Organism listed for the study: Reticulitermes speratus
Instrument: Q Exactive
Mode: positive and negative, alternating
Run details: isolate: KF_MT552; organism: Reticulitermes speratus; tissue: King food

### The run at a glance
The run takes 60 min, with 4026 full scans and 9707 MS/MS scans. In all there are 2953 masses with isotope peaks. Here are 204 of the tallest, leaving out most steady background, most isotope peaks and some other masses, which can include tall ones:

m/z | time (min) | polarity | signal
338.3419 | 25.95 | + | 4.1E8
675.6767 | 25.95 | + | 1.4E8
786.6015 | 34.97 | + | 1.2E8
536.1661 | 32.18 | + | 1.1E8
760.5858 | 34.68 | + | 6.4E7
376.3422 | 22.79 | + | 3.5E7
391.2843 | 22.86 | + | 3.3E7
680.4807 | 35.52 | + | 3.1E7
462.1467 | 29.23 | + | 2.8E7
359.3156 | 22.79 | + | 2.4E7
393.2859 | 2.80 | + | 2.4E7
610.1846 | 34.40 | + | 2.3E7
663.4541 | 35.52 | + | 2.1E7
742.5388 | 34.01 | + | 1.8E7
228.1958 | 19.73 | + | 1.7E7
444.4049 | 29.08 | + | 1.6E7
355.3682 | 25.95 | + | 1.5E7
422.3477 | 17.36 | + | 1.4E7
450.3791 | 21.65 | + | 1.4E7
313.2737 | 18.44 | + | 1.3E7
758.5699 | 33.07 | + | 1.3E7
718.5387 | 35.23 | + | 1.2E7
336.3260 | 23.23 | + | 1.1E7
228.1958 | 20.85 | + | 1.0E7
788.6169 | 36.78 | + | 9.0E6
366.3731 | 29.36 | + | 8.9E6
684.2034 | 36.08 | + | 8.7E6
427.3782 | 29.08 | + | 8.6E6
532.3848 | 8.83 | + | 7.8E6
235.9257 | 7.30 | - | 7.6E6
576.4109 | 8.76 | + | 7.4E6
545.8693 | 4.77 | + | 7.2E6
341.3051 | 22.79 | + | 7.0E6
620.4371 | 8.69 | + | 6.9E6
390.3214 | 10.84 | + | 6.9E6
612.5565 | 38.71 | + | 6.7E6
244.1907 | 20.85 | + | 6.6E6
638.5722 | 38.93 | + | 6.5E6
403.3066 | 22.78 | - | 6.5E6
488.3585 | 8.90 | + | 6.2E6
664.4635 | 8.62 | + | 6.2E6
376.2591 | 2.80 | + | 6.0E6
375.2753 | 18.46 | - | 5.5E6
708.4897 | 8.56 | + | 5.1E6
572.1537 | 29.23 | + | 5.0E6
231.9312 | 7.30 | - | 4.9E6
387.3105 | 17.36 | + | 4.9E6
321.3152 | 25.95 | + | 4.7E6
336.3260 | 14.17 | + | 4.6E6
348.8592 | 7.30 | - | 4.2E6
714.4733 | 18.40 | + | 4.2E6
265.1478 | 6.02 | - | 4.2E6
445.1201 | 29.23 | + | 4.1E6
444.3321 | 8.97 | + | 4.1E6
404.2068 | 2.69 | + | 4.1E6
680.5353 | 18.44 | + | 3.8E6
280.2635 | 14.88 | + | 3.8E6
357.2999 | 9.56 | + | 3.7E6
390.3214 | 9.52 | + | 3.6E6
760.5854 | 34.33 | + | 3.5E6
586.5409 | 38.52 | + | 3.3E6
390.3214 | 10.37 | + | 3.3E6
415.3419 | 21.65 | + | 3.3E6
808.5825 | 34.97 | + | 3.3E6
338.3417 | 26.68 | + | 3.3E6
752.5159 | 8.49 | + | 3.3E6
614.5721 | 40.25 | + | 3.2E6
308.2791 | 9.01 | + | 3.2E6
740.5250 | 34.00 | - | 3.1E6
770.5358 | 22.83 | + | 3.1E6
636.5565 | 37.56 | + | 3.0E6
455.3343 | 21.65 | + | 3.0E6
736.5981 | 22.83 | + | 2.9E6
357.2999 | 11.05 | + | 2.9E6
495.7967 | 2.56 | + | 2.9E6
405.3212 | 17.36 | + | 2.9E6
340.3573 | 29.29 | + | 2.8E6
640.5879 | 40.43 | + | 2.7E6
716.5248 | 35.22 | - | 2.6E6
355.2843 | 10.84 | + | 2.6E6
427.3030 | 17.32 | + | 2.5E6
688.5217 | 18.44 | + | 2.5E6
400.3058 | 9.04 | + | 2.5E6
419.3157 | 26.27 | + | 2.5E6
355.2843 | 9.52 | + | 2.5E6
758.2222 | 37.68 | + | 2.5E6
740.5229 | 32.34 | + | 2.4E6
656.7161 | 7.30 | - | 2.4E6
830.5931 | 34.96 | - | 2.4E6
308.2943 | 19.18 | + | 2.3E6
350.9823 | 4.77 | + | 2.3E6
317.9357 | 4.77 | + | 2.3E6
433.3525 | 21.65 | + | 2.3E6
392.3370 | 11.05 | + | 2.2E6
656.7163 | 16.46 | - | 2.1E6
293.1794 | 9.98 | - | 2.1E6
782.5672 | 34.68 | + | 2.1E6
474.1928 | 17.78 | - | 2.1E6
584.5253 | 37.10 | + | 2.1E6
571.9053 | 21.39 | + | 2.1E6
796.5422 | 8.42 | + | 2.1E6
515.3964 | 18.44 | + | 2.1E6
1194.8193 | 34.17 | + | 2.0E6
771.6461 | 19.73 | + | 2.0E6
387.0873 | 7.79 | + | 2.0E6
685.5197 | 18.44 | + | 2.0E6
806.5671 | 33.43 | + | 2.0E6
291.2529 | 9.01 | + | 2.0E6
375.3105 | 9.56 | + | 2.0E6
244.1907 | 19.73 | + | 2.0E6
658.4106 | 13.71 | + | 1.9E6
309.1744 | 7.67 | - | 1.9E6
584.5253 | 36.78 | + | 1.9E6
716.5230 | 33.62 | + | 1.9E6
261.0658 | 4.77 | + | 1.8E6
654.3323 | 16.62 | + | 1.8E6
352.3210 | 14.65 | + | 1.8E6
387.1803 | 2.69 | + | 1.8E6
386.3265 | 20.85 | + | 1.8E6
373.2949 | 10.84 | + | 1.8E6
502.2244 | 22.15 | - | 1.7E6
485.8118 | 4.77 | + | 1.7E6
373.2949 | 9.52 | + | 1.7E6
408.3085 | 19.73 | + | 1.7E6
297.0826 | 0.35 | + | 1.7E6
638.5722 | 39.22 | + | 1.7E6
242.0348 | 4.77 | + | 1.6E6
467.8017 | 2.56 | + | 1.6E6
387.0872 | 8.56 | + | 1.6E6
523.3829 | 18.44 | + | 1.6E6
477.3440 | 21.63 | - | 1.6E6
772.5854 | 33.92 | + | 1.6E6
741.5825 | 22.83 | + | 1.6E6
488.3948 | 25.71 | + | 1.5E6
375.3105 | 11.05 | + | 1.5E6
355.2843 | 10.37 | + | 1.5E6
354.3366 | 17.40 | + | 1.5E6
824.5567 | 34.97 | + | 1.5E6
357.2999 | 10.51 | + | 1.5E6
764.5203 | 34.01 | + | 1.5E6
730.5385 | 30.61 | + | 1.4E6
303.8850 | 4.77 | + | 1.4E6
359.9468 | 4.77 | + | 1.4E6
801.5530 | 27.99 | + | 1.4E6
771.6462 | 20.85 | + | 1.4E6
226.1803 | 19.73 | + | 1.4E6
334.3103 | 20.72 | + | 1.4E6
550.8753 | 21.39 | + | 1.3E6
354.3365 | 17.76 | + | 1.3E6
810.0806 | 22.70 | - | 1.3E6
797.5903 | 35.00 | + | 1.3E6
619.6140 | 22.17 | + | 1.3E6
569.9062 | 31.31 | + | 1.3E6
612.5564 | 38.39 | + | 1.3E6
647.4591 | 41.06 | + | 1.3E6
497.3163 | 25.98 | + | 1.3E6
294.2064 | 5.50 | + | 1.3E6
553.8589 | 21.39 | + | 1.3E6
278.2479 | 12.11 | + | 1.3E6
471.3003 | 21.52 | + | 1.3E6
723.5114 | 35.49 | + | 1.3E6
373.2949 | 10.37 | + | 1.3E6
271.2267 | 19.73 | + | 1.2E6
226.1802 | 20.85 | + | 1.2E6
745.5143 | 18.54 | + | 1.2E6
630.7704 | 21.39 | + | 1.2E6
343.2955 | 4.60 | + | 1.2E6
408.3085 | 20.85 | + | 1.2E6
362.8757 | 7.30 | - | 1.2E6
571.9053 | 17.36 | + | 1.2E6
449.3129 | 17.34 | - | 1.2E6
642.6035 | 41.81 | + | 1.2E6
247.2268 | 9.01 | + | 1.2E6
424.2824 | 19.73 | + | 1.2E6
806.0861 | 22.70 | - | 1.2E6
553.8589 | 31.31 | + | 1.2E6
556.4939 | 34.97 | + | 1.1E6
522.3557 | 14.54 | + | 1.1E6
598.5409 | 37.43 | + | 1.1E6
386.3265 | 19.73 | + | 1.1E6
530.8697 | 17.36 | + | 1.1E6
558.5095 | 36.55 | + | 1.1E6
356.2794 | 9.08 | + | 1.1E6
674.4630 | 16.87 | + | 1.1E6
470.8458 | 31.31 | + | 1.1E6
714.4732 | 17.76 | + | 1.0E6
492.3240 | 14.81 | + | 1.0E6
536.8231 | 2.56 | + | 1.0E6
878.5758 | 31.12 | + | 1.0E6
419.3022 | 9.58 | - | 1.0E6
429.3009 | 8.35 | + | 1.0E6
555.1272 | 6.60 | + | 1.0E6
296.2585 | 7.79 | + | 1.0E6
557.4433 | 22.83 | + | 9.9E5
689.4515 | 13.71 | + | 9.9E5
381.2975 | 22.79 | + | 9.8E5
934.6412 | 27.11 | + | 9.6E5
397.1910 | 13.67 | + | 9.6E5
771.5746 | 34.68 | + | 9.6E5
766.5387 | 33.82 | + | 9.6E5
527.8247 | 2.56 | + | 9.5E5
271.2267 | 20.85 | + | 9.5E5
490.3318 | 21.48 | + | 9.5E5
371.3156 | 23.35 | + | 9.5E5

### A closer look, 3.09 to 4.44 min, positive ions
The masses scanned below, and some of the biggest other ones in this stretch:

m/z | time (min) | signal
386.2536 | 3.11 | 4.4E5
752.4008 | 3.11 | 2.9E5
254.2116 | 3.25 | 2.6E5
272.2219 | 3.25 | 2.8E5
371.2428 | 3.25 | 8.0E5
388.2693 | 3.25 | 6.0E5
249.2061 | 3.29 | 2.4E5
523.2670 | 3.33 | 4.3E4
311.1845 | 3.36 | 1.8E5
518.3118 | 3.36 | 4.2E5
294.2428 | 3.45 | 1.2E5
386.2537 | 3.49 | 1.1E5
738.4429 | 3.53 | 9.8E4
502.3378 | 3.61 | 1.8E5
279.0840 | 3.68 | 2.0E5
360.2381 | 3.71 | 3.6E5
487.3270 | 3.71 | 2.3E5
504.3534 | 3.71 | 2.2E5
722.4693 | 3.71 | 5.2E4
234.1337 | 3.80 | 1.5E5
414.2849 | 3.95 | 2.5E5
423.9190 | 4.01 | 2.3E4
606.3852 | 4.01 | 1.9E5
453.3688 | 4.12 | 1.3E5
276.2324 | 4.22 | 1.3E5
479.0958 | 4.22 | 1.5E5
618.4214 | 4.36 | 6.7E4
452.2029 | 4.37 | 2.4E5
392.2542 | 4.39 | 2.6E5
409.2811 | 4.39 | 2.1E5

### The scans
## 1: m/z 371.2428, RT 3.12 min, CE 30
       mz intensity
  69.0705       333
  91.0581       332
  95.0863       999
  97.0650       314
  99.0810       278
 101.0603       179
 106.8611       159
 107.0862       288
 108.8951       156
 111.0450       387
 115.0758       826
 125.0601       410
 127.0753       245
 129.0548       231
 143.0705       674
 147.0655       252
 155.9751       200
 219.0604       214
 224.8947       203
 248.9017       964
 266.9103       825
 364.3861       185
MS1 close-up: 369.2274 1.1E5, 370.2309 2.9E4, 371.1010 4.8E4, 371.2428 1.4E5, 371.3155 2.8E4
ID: Best ion formula, uncertain: C20H35O6+. Confidence 0.73.
Fragment ions:
- 147.0655 C6H11O4+
- 143.0705 C7H11O3+
- 129.0548 C6H9O3+
- 127.0753 C7H11O2+
- 125.0601 C7H9O2+
- 115.0758 C6H11O2+
- 111.0450 C6H7O2+
- 107.0862 C8H11+
- 101.0603 C5H9O2+
- 99.0810 C6H11O+
- 97.0650 C6H9O+
- 95.0863 C7H11+
- 69.0705 C5H9+

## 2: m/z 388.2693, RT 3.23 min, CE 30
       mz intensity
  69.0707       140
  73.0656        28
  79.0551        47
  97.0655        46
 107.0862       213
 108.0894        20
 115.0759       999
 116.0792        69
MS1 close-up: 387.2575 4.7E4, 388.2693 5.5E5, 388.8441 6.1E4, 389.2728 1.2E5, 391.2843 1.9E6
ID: Likely formula C20H34O6 ([M+NH4]+, ion C20H38NO6+). Confidence 0.97.
Fragment ions:
- 115.0759 C6H11O2+
- 107.0862 C8H11+
- 97.0655 C6H9O+
- 79.0551 C6H7+
- 69.0707 C5H9+

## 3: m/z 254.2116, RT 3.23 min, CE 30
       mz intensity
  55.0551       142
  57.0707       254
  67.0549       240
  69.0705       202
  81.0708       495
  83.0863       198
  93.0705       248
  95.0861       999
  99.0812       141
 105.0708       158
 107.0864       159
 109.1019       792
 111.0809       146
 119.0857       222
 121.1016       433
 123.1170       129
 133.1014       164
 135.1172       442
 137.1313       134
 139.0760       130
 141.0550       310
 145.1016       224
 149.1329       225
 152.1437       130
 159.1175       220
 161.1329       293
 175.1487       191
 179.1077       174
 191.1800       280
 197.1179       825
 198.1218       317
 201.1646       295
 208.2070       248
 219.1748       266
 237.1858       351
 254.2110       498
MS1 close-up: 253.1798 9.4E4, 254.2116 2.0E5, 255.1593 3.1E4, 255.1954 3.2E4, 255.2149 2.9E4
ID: Composition C15H28NO2+; not identified further. Confidence 0.97.
Fragment ions:
- 254.2110 C15H28NO2+ (precursor)
- 237.1858 C15H25O2+ loss of NH3
- 219.1748 C15H23O+ loss of H2O + NH3
- 208.2070 C14H26N+ loss of CH2O2
- 201.1646 C15H21+ loss of 2 H2O + NH3
- 191.1800 C14H23+ loss of CH5NO2
- 175.1487 C13H19+
- 161.1329 C12H17+
- 159.1175 C12H15+
- 152.1437 C10H18N+
- 149.1329 C11H17+
- 139.0760 C8H11O2+
- 135.1172 C10H15+
- 133.1014 C10H13+
- 123.1170 C9H15+
- 121.1016 C9H13+
- 119.0857 C9H11+
- 111.0809 C7H11O+
- 109.1019 C8H13+
- 107.0864 C8H11+
- 105.0708 C8H9+
- 99.0812 C6H11O+
- 95.0861 C7H11+
- 93.0705 C7H9+
- 83.0863 C6H11+
- 81.0708 C6H9+
- 69.0705 C5H9+
- 67.0549 C5H7+
- 57.0707 C4H9+
- 55.0551 C4H7+

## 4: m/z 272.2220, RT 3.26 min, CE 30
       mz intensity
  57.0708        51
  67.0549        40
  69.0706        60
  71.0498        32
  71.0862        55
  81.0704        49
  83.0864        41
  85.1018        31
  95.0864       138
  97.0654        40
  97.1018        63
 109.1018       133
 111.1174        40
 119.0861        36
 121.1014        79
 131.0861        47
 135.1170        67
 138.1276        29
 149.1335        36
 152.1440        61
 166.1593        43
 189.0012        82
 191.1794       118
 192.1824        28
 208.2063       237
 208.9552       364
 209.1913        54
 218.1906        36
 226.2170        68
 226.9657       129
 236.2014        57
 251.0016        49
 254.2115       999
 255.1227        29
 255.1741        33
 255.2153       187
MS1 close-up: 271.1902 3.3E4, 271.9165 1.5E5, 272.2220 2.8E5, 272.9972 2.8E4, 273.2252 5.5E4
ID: Likely formula C15H29NO3 ([M+H]+, ion C15H30NO3+). Confidence 0.93.
Fragment ions:
- 254.2115 C15H28NO2+ loss of H2O
- 236.2014 C15H26NO+ loss of 2 H2O
- 226.2170 C14H28NO+ loss of CH2O2
- 209.1913 C14H25O+ loss of CH5NO2
- 208.2063 C14H26N+ loss of CH2O2 + H2O
- 191.1794 C14H23+
- 166.1593 C11H20N+
- 152.1440 C10H18N+
- 135.1170 C10H15+
- 131.0861 C10H11+
- 121.1014 C9H13+
- 109.1018 C8H13+
- 97.1018 C7H13+
- 95.0864 C7H11+
- 83.0864 C6H11+
- 81.0704 C6H9+
- 71.0862 C5H11+
- 69.0706 C5H9+
- 57.0708 C4H9+
Possible structures for C15H29NO3 [M+H]+ (probability):
- 15-amino-15-oxopentadecanoic acid, NC(=O)CCCCCCCCCCCCCC(=O)O (in silico) 0.16
- none of these 0.84

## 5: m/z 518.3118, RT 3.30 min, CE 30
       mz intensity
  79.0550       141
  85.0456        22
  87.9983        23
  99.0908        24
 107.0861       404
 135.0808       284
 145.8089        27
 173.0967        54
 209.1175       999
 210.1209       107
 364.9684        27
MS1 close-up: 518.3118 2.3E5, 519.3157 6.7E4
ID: Ranked ion formulas (unconfirmed): C29H44NO7+ 0.63. Assuming C29H44NO7+: peaks explained: 209.1175 C12H17O3+, 173.0967 C12H13O+, 135.0808 C9H11O+, 107.0861 C8H11+, 79.0550 C6H7+. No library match.

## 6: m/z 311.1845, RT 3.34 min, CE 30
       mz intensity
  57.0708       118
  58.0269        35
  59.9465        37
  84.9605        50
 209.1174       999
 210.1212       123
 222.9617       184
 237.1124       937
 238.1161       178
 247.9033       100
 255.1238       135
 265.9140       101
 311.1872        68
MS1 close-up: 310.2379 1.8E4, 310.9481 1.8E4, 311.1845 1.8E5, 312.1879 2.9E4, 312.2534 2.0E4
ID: Likely formula C17H26O5 ([M+H]+, ion C17H27O5+). Confidence 0.79.
Fragment ions:
- 311.1872 C17H27O5+ (precursor)
- 255.1238 C13H19O5+ loss of C4H8
- 237.1124 C13H17O4+ loss of C4H10O
- 209.1174 C12H17O3+
- 57.0708 C4H9+

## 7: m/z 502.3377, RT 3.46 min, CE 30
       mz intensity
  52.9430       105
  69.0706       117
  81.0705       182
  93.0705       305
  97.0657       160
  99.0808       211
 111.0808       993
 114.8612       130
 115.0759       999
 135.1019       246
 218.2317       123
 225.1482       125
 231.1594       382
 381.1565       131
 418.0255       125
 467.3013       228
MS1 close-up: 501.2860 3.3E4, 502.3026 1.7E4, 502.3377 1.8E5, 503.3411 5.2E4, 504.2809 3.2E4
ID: Best ion formula, uncertain: C26H48NO8+. Confidence 0.74.
Fragment ions:
- 467.3013 C26H43O7+ loss of H2O + NH3
- 231.1594 C12H23O4+
- 225.1482 C13H21O3+
- 135.1019 C6H15O3+
- 115.0759 C6H11O2+
- 111.0808 C7H11O+
- 99.0808 C6H11O+
- 97.0657 C6H9O+
- 93.0705 C7H9+
- 81.0705 C6H9+
- 69.0706 C5H9+

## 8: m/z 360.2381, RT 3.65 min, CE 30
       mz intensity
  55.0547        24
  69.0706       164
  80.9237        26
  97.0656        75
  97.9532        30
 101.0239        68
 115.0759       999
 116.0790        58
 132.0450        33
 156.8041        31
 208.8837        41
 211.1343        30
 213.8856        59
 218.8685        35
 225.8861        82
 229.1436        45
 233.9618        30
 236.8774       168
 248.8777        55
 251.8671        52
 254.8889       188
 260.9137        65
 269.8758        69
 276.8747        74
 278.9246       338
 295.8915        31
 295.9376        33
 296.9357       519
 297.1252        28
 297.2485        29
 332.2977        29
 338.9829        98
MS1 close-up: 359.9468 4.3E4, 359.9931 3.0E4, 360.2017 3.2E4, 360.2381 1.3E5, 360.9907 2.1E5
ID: Best ion formula, uncertain: C18H34NO6+. Much of the strong signal is not assigned to this ion. The spectrum may be mixed.

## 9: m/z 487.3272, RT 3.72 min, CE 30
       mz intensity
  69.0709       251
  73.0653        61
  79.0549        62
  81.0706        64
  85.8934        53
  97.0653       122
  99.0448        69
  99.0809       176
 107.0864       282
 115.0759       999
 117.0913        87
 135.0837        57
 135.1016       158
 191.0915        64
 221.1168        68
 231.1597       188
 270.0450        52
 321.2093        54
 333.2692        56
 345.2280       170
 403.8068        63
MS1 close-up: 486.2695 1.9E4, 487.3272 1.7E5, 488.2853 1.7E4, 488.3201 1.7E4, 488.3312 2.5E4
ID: Ranked ion formulas (unconfirmed): C26H47O8+ 0.64. If right, neutral C26H46O8, [M+H]+. Assuming C26H47O8+: assigned product ions: 345.2280 C18H33O6+, 231.1597 C12H23O4+, 191.0915 C8H15O5+, 135.1016 C6H15O3+, 117.0913 C6H13O2+, 115.0759 C6H11O2+, 107.0864 C8H11+, 99.0809 C6H11O+, 99.0448 C5H7O2+, 97.0653 C6H9O+, 81.0706 C6H9+, 79.0549 C6H7+, 73.0653 C4H9O+, 69.0709 C5H9+. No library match.

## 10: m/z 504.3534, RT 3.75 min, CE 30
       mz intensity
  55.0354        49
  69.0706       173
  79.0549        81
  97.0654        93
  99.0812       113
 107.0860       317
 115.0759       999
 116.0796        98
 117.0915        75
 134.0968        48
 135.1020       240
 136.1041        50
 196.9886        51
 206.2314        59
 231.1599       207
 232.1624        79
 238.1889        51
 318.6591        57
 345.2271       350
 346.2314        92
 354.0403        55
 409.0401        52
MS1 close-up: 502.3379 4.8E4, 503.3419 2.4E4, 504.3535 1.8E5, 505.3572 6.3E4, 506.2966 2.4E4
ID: No formula scored well. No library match.

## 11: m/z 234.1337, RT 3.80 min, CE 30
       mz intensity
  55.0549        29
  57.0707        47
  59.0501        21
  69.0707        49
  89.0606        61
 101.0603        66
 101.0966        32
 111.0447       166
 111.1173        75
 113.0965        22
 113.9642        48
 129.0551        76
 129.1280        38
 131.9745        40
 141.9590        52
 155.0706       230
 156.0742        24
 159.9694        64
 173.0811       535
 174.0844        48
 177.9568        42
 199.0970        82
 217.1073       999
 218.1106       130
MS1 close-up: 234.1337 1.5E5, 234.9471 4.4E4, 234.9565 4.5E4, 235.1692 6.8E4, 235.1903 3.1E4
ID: Composition C10H20NO5+; not identified further. Confidence 1.00.
Fragment ions:
- 217.1073 C10H17O5+ loss of NH3
- 199.0970 C10H15O4+ loss of H2O + NH3
- 173.0811 C8H13O4+ loss of C2H7NO
- 155.0706 C8H11O3+
- 129.0551 C6H9O3+
- 111.1173 C8H15+
- 111.0447 C6H7O2+
- 101.0603 C5H9O2+
- 89.0606 C4H9O2+
- 69.0707 C5H9+
- 57.0707 C4H9+

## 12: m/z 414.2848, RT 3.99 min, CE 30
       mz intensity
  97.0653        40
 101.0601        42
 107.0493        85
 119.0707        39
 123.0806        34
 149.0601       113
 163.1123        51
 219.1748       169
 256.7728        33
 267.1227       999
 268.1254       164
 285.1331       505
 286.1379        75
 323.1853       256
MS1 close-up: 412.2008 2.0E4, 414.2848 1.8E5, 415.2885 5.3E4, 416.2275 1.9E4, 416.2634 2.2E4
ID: Composition C22H40NO6+; not identified further. Much of the strong signal is not assigned to this ion.

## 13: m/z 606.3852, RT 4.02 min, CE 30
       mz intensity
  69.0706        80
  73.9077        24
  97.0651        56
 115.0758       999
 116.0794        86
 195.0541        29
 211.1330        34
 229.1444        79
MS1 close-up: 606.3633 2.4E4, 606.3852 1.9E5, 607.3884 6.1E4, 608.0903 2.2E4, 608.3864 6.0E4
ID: Likely formula C30H52O11 ([M+NH4]+, ion C30H56NO11+). Confidence 0.77.
Fragment ions:
- 229.1444 C12H21O4+
- 115.0758 C6H11O2+
- 97.0651 C6H9O+
- 69.0706 C5H9+
Possible structures for C30H52O11 [M+NH4]+ (probability):
- O=C(O)CCCCCOC(=O)CCCCCOC(=O)CCCCCOC(=O)CCCCCOC(=O)CCCCCO (in silico) 0.15
- none of these 0.85

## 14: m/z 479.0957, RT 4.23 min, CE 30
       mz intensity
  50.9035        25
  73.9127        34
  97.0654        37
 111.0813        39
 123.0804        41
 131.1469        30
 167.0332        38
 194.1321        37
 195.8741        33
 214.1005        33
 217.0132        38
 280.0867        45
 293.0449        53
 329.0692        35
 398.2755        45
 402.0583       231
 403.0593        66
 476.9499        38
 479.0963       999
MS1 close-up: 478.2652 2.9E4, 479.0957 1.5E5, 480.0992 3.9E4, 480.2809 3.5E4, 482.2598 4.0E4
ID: No formula scored well. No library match.

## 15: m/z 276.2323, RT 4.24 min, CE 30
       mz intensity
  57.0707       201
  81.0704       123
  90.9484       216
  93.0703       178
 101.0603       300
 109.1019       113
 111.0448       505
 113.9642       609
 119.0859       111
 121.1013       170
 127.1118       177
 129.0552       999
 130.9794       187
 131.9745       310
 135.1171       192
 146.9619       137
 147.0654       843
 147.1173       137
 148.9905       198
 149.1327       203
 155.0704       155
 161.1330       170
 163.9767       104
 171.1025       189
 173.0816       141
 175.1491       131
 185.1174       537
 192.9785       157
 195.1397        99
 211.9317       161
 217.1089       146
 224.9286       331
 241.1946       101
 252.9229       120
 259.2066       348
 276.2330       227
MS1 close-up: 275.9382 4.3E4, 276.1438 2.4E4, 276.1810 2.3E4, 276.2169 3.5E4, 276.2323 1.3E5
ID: Best ion formula, uncertain: C18H30NO+. The call may need more than this one scan. Much of the strong signal is not assigned to this ion.

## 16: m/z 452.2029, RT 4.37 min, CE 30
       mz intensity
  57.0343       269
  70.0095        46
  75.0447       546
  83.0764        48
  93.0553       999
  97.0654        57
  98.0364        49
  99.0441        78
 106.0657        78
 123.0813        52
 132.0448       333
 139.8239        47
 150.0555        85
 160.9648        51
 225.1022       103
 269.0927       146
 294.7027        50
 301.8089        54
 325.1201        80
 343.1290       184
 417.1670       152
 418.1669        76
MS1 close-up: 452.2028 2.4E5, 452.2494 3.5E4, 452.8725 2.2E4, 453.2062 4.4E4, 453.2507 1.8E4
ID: Likely formula C21H26N2O8 ([M+NH4]+, ion C21H30N3O8+). Confidence 0.93. Class: Benzene and substituted derivatives.
Fragment ions:
- 417.1670 C21H25N2O7+ loss of H2O + NH3
- 343.1290 C18H19N2O5+
- 325.1201 C18H17N2O4+
- 225.1022 C14H13N2O+
- 150.0555 C8H8NO2+
- 132.0448 C8H6NO+
- 123.0813 C8H11O+
- 106.0657 C7H8N+
- 99.0441 C5H7O2+
- 97.0654 C6H9O+
- 93.0553 C3H9O3+
- 75.0447 C3H7O2+
- 57.0343 C3H5O+
Possible structures for C21H26N2O8 [M+NH4]+ (probability):
- O=C(Nc1ccc(Cc2ccc(NC(=O)OCC(O)CO)cc2)cc1)OCC(O)CO (in silico) 0.21
- O=C(Nc1ccc(Cc2ccc(NC(=O)OC(CO)CO)cc2)cc1)OC(CO)CO 0.06
- none of these 0.73

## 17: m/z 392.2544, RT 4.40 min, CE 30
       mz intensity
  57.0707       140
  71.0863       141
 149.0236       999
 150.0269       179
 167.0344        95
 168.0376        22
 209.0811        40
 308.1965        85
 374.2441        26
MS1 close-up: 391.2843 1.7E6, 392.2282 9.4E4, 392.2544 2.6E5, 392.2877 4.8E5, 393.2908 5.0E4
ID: Best ion formula, uncertain: C21H34N3O4+. The call may need more than this one scan. Confidence 0.68. The spectrum may be mixed.
Fragment ions:
- 209.0811 C11H13O4+
- 167.0344 C8H7O4+
- 149.0236 C8H5O3+
- 71.0863 C5H11+
- 57.0707 C4H9+
Possible structures for C21H33N3O4 [M+H]+ (probability):
- CC(C)(C)C(=O)Nc1cc(NC(=O)C(C)(C)C)c(O)c(NC(=O)C(C)(C)C)c1 (in silico) 0.12
- none of these 0.88

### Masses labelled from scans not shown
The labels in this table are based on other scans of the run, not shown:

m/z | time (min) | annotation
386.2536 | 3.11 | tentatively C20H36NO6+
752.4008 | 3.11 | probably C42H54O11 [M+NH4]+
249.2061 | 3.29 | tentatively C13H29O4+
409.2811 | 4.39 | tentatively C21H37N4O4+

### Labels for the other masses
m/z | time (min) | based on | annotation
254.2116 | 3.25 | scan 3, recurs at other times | C15H28NO2+ (perhaps background, or a peak's tail)
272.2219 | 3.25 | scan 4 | probably C15H29NO3 [M+H]+
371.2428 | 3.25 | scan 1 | tentatively C20H35O6+
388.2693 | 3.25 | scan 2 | probably C20H34O6 [M+NH4]+
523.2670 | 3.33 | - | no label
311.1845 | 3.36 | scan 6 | probably C17H26O5 [M+H]+
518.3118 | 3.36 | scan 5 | no label
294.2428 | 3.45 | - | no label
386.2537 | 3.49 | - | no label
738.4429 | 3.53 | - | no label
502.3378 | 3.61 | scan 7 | tentatively C26H48NO8+
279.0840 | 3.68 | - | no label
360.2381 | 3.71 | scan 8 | tentatively C18H34NO6+ (the spectrum may be mixed)
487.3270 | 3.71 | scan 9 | no label
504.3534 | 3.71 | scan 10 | no label
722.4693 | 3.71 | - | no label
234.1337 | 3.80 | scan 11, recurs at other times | C10H20NO5+ (perhaps background, or a peak's tail)
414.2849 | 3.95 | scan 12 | probably C22H40NO6+ (the spectrum may be mixed)
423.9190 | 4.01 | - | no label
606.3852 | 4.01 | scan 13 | probably C30H52O11 [M+NH4]+
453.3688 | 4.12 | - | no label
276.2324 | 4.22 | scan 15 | tentatively C18H30NO+ (the spectrum may be mixed)
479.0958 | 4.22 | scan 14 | no label
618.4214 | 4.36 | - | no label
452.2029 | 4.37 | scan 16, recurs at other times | probably C21H26N2O8 [M+NH4]+ (perhaps background, or a peak's tail)
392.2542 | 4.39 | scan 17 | tentatively C21H34N3O4+ (the spectrum may be mixed)